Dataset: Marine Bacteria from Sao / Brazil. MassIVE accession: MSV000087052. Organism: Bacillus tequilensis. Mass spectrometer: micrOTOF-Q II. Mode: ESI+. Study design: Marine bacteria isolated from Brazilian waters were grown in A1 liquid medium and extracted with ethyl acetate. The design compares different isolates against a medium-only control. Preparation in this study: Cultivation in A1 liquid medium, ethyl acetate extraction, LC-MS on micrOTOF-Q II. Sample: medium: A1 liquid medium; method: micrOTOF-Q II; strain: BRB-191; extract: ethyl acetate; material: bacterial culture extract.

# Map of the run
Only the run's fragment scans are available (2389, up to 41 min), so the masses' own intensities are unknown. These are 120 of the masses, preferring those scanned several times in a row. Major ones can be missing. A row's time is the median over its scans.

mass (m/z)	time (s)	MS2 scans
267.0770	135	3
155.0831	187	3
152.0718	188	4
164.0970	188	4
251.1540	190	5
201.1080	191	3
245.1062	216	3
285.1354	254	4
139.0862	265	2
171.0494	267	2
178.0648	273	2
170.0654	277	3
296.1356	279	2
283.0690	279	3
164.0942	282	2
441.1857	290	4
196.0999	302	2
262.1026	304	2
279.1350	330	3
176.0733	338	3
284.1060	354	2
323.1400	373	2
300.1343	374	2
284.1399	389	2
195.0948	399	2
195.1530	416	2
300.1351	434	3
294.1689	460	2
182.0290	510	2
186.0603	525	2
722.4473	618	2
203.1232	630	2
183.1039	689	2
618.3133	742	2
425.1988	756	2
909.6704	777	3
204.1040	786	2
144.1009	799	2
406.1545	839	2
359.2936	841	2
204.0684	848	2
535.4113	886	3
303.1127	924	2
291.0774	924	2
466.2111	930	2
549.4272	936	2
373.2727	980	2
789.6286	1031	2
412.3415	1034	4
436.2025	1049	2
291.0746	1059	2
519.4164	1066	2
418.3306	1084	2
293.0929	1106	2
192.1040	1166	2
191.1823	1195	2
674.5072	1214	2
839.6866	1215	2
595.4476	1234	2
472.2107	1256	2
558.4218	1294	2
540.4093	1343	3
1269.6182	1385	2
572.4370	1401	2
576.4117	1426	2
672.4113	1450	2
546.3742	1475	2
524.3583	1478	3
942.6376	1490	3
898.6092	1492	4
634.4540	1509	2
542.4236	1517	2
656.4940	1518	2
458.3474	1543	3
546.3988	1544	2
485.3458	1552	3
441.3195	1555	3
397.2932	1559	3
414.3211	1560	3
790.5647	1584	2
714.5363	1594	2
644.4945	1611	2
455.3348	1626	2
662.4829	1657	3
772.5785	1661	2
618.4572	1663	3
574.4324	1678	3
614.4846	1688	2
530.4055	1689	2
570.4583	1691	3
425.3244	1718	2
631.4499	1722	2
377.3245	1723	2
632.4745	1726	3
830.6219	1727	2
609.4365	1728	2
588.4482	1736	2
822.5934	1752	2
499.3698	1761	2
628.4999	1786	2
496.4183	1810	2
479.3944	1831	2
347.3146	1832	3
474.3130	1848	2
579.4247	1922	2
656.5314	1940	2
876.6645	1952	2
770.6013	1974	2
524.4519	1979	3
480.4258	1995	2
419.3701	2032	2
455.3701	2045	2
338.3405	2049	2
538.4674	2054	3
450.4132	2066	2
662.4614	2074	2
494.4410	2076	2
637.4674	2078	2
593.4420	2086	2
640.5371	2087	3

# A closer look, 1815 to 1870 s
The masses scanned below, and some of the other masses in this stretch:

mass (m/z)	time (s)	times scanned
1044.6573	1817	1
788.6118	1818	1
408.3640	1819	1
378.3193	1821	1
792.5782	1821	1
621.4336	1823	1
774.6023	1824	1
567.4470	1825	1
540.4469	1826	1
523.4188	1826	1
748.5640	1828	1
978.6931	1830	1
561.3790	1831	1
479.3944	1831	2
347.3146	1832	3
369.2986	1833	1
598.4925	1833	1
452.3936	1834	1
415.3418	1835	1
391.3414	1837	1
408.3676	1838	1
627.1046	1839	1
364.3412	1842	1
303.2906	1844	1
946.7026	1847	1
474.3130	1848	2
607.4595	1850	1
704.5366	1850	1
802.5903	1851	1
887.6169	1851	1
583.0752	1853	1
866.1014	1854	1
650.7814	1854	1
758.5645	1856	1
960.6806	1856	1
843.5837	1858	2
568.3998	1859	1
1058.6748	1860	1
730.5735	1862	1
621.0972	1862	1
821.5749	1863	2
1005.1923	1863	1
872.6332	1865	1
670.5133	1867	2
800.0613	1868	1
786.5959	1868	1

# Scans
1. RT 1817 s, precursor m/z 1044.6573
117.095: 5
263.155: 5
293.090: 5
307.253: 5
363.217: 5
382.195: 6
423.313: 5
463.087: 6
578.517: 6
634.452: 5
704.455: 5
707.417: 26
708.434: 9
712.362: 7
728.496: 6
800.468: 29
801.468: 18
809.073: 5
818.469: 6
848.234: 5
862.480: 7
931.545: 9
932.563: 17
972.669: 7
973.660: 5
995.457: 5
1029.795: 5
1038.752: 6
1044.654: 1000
[M+Na]+ of C52H91N7O13; a weak lead is Surfactin B, CC(C)CCCCCCCCC1CC(=O)NC(CCC(=O)O)C(=O)NC(CC(C)C)C(=O)NC(CC(C)C)C(=O)NC(C(C)C)C(=O)NC(CC(=O)O)C(=O)NC(CC(C)C)C(=O)NC(CC(C)C)C(=O)O1 or something close to it. Likely class: Peptidomimetics.

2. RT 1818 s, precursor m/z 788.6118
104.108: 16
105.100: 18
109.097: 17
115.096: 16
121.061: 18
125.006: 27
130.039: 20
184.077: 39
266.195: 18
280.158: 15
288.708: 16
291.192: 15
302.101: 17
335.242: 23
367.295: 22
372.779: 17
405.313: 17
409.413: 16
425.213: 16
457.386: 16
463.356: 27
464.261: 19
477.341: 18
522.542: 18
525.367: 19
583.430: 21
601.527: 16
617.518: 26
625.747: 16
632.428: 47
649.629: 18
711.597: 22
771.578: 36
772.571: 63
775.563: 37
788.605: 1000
Neutral losses: NH3 to 771.578. By mass alone: 115.096 C4H11N4+. Formula: undetermined. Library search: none.

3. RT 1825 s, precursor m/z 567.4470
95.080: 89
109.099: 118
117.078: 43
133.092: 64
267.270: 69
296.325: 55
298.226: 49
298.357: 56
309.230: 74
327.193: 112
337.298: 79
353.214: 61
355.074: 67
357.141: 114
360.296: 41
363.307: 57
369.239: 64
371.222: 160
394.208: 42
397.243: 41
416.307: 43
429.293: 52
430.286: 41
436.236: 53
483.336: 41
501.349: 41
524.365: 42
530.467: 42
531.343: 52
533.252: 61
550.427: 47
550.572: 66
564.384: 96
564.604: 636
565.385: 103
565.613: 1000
Ion formula probably C30H63O9+. Another ion of the same compound would help confirm this.

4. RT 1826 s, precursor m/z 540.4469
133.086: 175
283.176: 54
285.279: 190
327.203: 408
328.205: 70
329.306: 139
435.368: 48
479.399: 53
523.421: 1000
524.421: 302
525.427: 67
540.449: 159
[M+NH4]+ of C28H58O8; a weak lead is CCCCCCCCCCCCCCOCCOCCOCCOCCOCCOCCOCCO or something close to it. Likely class: Organooxygen compounds.
Fragment ions: 283.176 C12H27O7+ | 285.279 C18H37O2+ | 327.203 C14H31O8+ | 523.421 C28H59O8+ loss of NH3 | 540.449 C28H62NO8+ precursor

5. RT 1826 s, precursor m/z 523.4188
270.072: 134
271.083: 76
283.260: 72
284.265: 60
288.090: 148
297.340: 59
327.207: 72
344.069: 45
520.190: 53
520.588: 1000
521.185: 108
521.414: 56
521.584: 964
Elutes with scan 4, and together they fit one molecule, C28H58O8, as [M+NH4]+ there and [M+H]+ here. The ion is then C28H59O8+.

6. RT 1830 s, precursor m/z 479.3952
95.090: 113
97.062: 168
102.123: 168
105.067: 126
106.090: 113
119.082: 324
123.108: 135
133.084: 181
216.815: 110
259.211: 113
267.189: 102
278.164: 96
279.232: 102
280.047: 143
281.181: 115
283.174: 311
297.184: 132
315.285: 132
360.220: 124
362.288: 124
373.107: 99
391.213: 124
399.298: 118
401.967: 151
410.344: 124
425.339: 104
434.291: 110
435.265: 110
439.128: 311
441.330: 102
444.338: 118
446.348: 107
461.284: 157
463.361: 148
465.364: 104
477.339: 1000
Ion formula probably C26H55O7+. Another ion of the same compound would help confirm this. Much of the strong signal is not assigned to this ion.

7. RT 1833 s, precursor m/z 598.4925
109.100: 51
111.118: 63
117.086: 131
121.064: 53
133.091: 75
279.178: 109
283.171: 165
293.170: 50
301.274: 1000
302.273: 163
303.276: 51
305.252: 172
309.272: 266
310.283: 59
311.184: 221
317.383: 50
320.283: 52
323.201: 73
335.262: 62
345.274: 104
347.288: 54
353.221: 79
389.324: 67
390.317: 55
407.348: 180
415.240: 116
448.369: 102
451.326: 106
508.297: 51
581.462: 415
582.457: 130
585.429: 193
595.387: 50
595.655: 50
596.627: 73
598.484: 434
Neutral losses: NH3 to 581.462. By mass alone: 111.118 C8H15+. Formula: undetermined. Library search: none.

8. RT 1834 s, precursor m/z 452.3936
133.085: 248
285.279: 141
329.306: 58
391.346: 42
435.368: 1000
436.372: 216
[M+NH4]+ of C24H50O6; a weak lead is CCCCCCCCCCCCCCOCCOCCOCCOCCOCCO or something close to it. Likely class: Organooxygen compounds.
Fragment ions: 435.368 C24H51O6+ loss of NH3

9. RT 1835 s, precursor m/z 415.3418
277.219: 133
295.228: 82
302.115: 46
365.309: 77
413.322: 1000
Formula candidates: C24H47O5+, score 0.28. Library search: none.

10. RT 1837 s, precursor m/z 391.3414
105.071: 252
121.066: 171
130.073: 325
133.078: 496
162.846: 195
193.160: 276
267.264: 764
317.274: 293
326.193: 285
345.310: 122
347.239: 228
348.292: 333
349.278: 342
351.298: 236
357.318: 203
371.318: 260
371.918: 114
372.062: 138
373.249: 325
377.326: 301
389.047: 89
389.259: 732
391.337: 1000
The ion is C22H47O5+. Another ion of the same compound would help confirm this. Much of the strong signal is not assigned to this ion.

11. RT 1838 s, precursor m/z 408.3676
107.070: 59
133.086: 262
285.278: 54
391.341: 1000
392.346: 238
[M+NH4]+ of C22H46O5; a weak lead is 2-[2-[2-(2-tetradecoxyethoxy)ethoxy]ethoxy]ethanol, CCCCCCCCCCCCCCOCCOCCOCCOCCO or something close to it. Likely class: Organooxygen compounds.
Fragment ions: 107.070 C4H11O3+ | 391.341 C22H47O5+ loss of NH3

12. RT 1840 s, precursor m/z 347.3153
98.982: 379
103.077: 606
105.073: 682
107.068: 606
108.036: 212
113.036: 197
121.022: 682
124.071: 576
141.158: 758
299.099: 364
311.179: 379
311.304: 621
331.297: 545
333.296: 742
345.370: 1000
The ion is C20H43O4+. Another ion of the same compound would help confirm this. Much of the strong signal is not assigned to this ion.

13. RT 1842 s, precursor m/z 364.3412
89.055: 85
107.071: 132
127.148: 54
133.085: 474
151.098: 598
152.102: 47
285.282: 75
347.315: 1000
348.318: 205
Ion C20H46NO4+, likely [M+NH4]+ of C20H42O4; structure open. Likely class: Organooxygen compounds.
Fragment ions: 107.071 C4H11O3+ | 127.148 C9H19+ | 347.315 C20H43O4+ loss of NH3
Structure candidates for C20H42O4 [M+NH4]+, most likely first: 2-[2-(2-tetradecoxyethoxy)ethoxy]ethanol, CCCCCCCCCCCCCCOCCOCCOCCO (0.47) | other (0.53)

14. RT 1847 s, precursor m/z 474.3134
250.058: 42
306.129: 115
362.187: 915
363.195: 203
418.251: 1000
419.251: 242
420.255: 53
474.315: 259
Ion formula probably C28H45NO3P+.
Fragment ions: 362.187 C20H29NO3P+ | 418.251 C24H37NO3P+ loss of C4H8
Structure candidates for C28H44NO3P [M+H]+, most likely first: CC(C)(C)c1ccc(OP(N)(=O)Oc2ccc(C(C)(C)C)cc2C(C)(C)C)c(C(C)(C)C)c1 (in silico) (0.13) | other (0.87)

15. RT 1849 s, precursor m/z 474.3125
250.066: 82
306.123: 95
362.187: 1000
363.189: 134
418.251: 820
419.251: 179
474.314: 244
Ion formula probably C28H45NO3P+.
Fragment ions: 306.123 C16H21NO3P+ | 362.187 C20H29NO3P+ | 418.251 C24H37NO3P+ loss of C4H8 | 474.314 C28H45NO3P+ precursor
Structure candidates for C28H44NO3P [M+H]+, most likely first: CC(C)(C)c1ccc(OP(N)(=O)Oc2ccc(C(C)(C)C)cc2C(C)(C)C)c(C(C)(C)C)c1 (in silico) (0.13) | other (0.87)

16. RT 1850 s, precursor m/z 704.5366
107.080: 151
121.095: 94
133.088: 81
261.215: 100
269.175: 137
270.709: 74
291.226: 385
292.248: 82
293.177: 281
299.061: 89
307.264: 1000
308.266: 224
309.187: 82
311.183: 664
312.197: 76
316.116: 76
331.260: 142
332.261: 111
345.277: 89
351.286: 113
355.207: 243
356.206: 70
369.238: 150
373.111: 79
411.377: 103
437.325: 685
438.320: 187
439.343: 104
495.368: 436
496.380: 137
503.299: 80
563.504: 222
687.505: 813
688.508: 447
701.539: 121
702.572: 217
Neutral losses: NH3 to 687.505. By mass alone: 121.095 C4H13N2O2+, 107.080 C3H11N2O2+. Formula: undetermined. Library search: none.

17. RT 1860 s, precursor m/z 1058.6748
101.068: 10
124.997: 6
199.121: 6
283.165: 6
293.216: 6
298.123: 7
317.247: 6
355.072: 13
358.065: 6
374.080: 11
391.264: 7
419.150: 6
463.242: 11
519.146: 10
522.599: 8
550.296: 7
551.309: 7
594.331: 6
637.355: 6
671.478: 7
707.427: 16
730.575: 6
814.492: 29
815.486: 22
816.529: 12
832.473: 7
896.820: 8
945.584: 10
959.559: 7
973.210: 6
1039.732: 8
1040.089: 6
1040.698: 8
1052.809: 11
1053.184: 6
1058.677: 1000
Ion C53H93N7NaO13+, likely [M+Na]+ of C53H93N7O13; structure open. Likely class: Peptidomimetics.
Fragment ions: 317.247 C21H33O2+ | 959.559 C47H80N6NaO13+ loss of C6H13N | 1058.677 C53H93N7NaO13+ precursor

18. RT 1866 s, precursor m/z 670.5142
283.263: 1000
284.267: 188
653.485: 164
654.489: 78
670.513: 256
[M+NH4]+ of C34H68O11; a weak lead is CCCCCCCCCCCCCCCC(=O)OCCOCCOCCOCCOCCOCCOCCOCCOCCO or something close to it. Likely class: Fatty Acyls.
Fragment ions: 283.263 C18H35O2+ | 653.485 C34H69O11+ loss of NH3 | 670.513 C34H72NO11+ precursor

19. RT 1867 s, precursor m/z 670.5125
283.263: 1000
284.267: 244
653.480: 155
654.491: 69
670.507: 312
[M+NH4]+ of C34H68O11; a weak lead is CCCCCCCCCCCCCCCC(=O)OCCOCCOCCOCCOCCOCCOCCOCCOCCO or something close to it.
Fragment ions: 283.263 C18H35O2+ | 653.480 C34H69O11+ loss of NH3 | 670.507 C34H72NO11+ precursor

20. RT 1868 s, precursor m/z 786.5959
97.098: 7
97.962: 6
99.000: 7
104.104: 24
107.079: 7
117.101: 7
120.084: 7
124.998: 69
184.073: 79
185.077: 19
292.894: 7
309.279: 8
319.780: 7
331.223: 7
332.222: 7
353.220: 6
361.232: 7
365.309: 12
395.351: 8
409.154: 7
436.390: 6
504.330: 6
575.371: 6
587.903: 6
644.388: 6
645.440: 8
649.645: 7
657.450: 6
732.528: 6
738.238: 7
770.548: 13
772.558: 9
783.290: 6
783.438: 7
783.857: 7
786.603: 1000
Ion formula probably C44H85NO8P+. Likely class: Glycerophospholipids.
Fragment ions: 124.998 C2H6O4P+ | 184.073 C5H15NO4P+ | 309.279 C20H37O2+ | 331.223 C21H31O3+ | 332.222 C20H30NO3+ | 353.220 C20H34O3P+ | 361.232 C22H33O4+ | 395.351 C25H47O3+ | 436.390 C24H55NO3P+ | 575.371 C30H56O8P+ | 645.440 C35H66O8P+ | 649.645 C43H85O3+ | 657.450 C36H66O8P+ | 786.603 C44H85NO8P+ precursor

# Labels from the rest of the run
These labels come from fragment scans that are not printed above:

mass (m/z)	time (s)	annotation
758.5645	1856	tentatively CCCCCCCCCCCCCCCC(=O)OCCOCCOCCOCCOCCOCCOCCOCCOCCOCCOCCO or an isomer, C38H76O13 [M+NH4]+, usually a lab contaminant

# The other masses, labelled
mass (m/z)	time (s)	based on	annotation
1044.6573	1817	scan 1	tentatively Surfactin B or an isomer, C52H91N7O13 [M+Na]+
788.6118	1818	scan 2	unlabelled
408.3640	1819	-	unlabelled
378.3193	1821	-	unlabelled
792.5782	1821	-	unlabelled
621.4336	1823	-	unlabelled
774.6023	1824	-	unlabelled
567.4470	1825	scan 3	tentatively C30H63O9+
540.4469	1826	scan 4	tentatively CCCCCCCCCCCCCCOCCOCCOCCOCCOCCOCCOCCO or an isomer, C28H58O8 [M+NH4]+, usually a lab contaminant
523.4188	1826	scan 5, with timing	probably [M+H]+ of the molecule that gives 540.4469 (tentatively CCCCCCCCCCCCCCOCCOCCOCCOCCOCCOCCOCCO or an isomer), usually a lab contaminant
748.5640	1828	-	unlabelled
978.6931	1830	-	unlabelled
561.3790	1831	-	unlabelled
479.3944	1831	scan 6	tentatively C26H55O7+ (the spectrum may be mixed)
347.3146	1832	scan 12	probably C20H43O4+ (the spectrum may be mixed)
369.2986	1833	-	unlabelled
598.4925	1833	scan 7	unlabelled
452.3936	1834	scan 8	tentatively CCCCCCCCCCCCCCOCCOCCOCCOCCOCCO or an isomer, C24H50O6 [M+NH4]+, usually a lab contaminant
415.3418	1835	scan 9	unlabelled
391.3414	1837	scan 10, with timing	probably [M+H]+ of the molecule that gives 408.3676 (C22H46O5), usually a lab contaminant
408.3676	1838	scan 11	tentatively 2-[2-[2-(2-tetradecoxyethoxy)ethoxy]ethoxy]ethanol or an isomer, C22H46O5 [M+NH4]+, usually a lab contaminant
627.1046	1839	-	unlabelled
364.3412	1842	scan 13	probably C20H42O4 [M+NH4]+, in a PEG-type series, so probably a contaminant
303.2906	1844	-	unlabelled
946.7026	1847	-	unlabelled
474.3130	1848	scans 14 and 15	tentatively C28H45NO3P+
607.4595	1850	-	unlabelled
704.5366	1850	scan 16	unlabelled
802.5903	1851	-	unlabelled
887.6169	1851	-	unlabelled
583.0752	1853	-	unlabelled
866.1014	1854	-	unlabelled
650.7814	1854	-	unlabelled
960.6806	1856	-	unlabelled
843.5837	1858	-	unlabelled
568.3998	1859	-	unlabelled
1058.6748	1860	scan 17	probably C53H93N7O13 [M+Na]+
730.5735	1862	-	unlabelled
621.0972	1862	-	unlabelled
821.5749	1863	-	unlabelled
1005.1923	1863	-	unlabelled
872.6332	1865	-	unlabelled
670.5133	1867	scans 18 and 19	tentatively CCCCCCCCCCCCCCCC(=O)OCCOCCOCCOCCOCCOCCOCCOCCOCCO or an isomer, C34H68O11 [M+NH4]+, usually a lab contaminant
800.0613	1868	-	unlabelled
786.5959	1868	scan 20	tentatively C44H85NO8P+

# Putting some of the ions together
- At 1826 s, 2 masses probably come from one molecule, tentatively CCCCCCCCCCCCCCOCCOCCOCCOCCOCCOCCOCCO or an isomer (C28H58O8), usually a lab contaminant: 540.4469 [M+NH4]+ and 523.4188 [M+H]+.
- At 1838 s, 2 masses probably come from one molecule, tentatively 2-[2-[2-(2-tetradecoxyethoxy)ethoxy]ethoxy]ethanol or an isomer (C22H46O5), usually a lab contaminant: 408.3676 [M+NH4]+ and 391.3414 [M+H]+.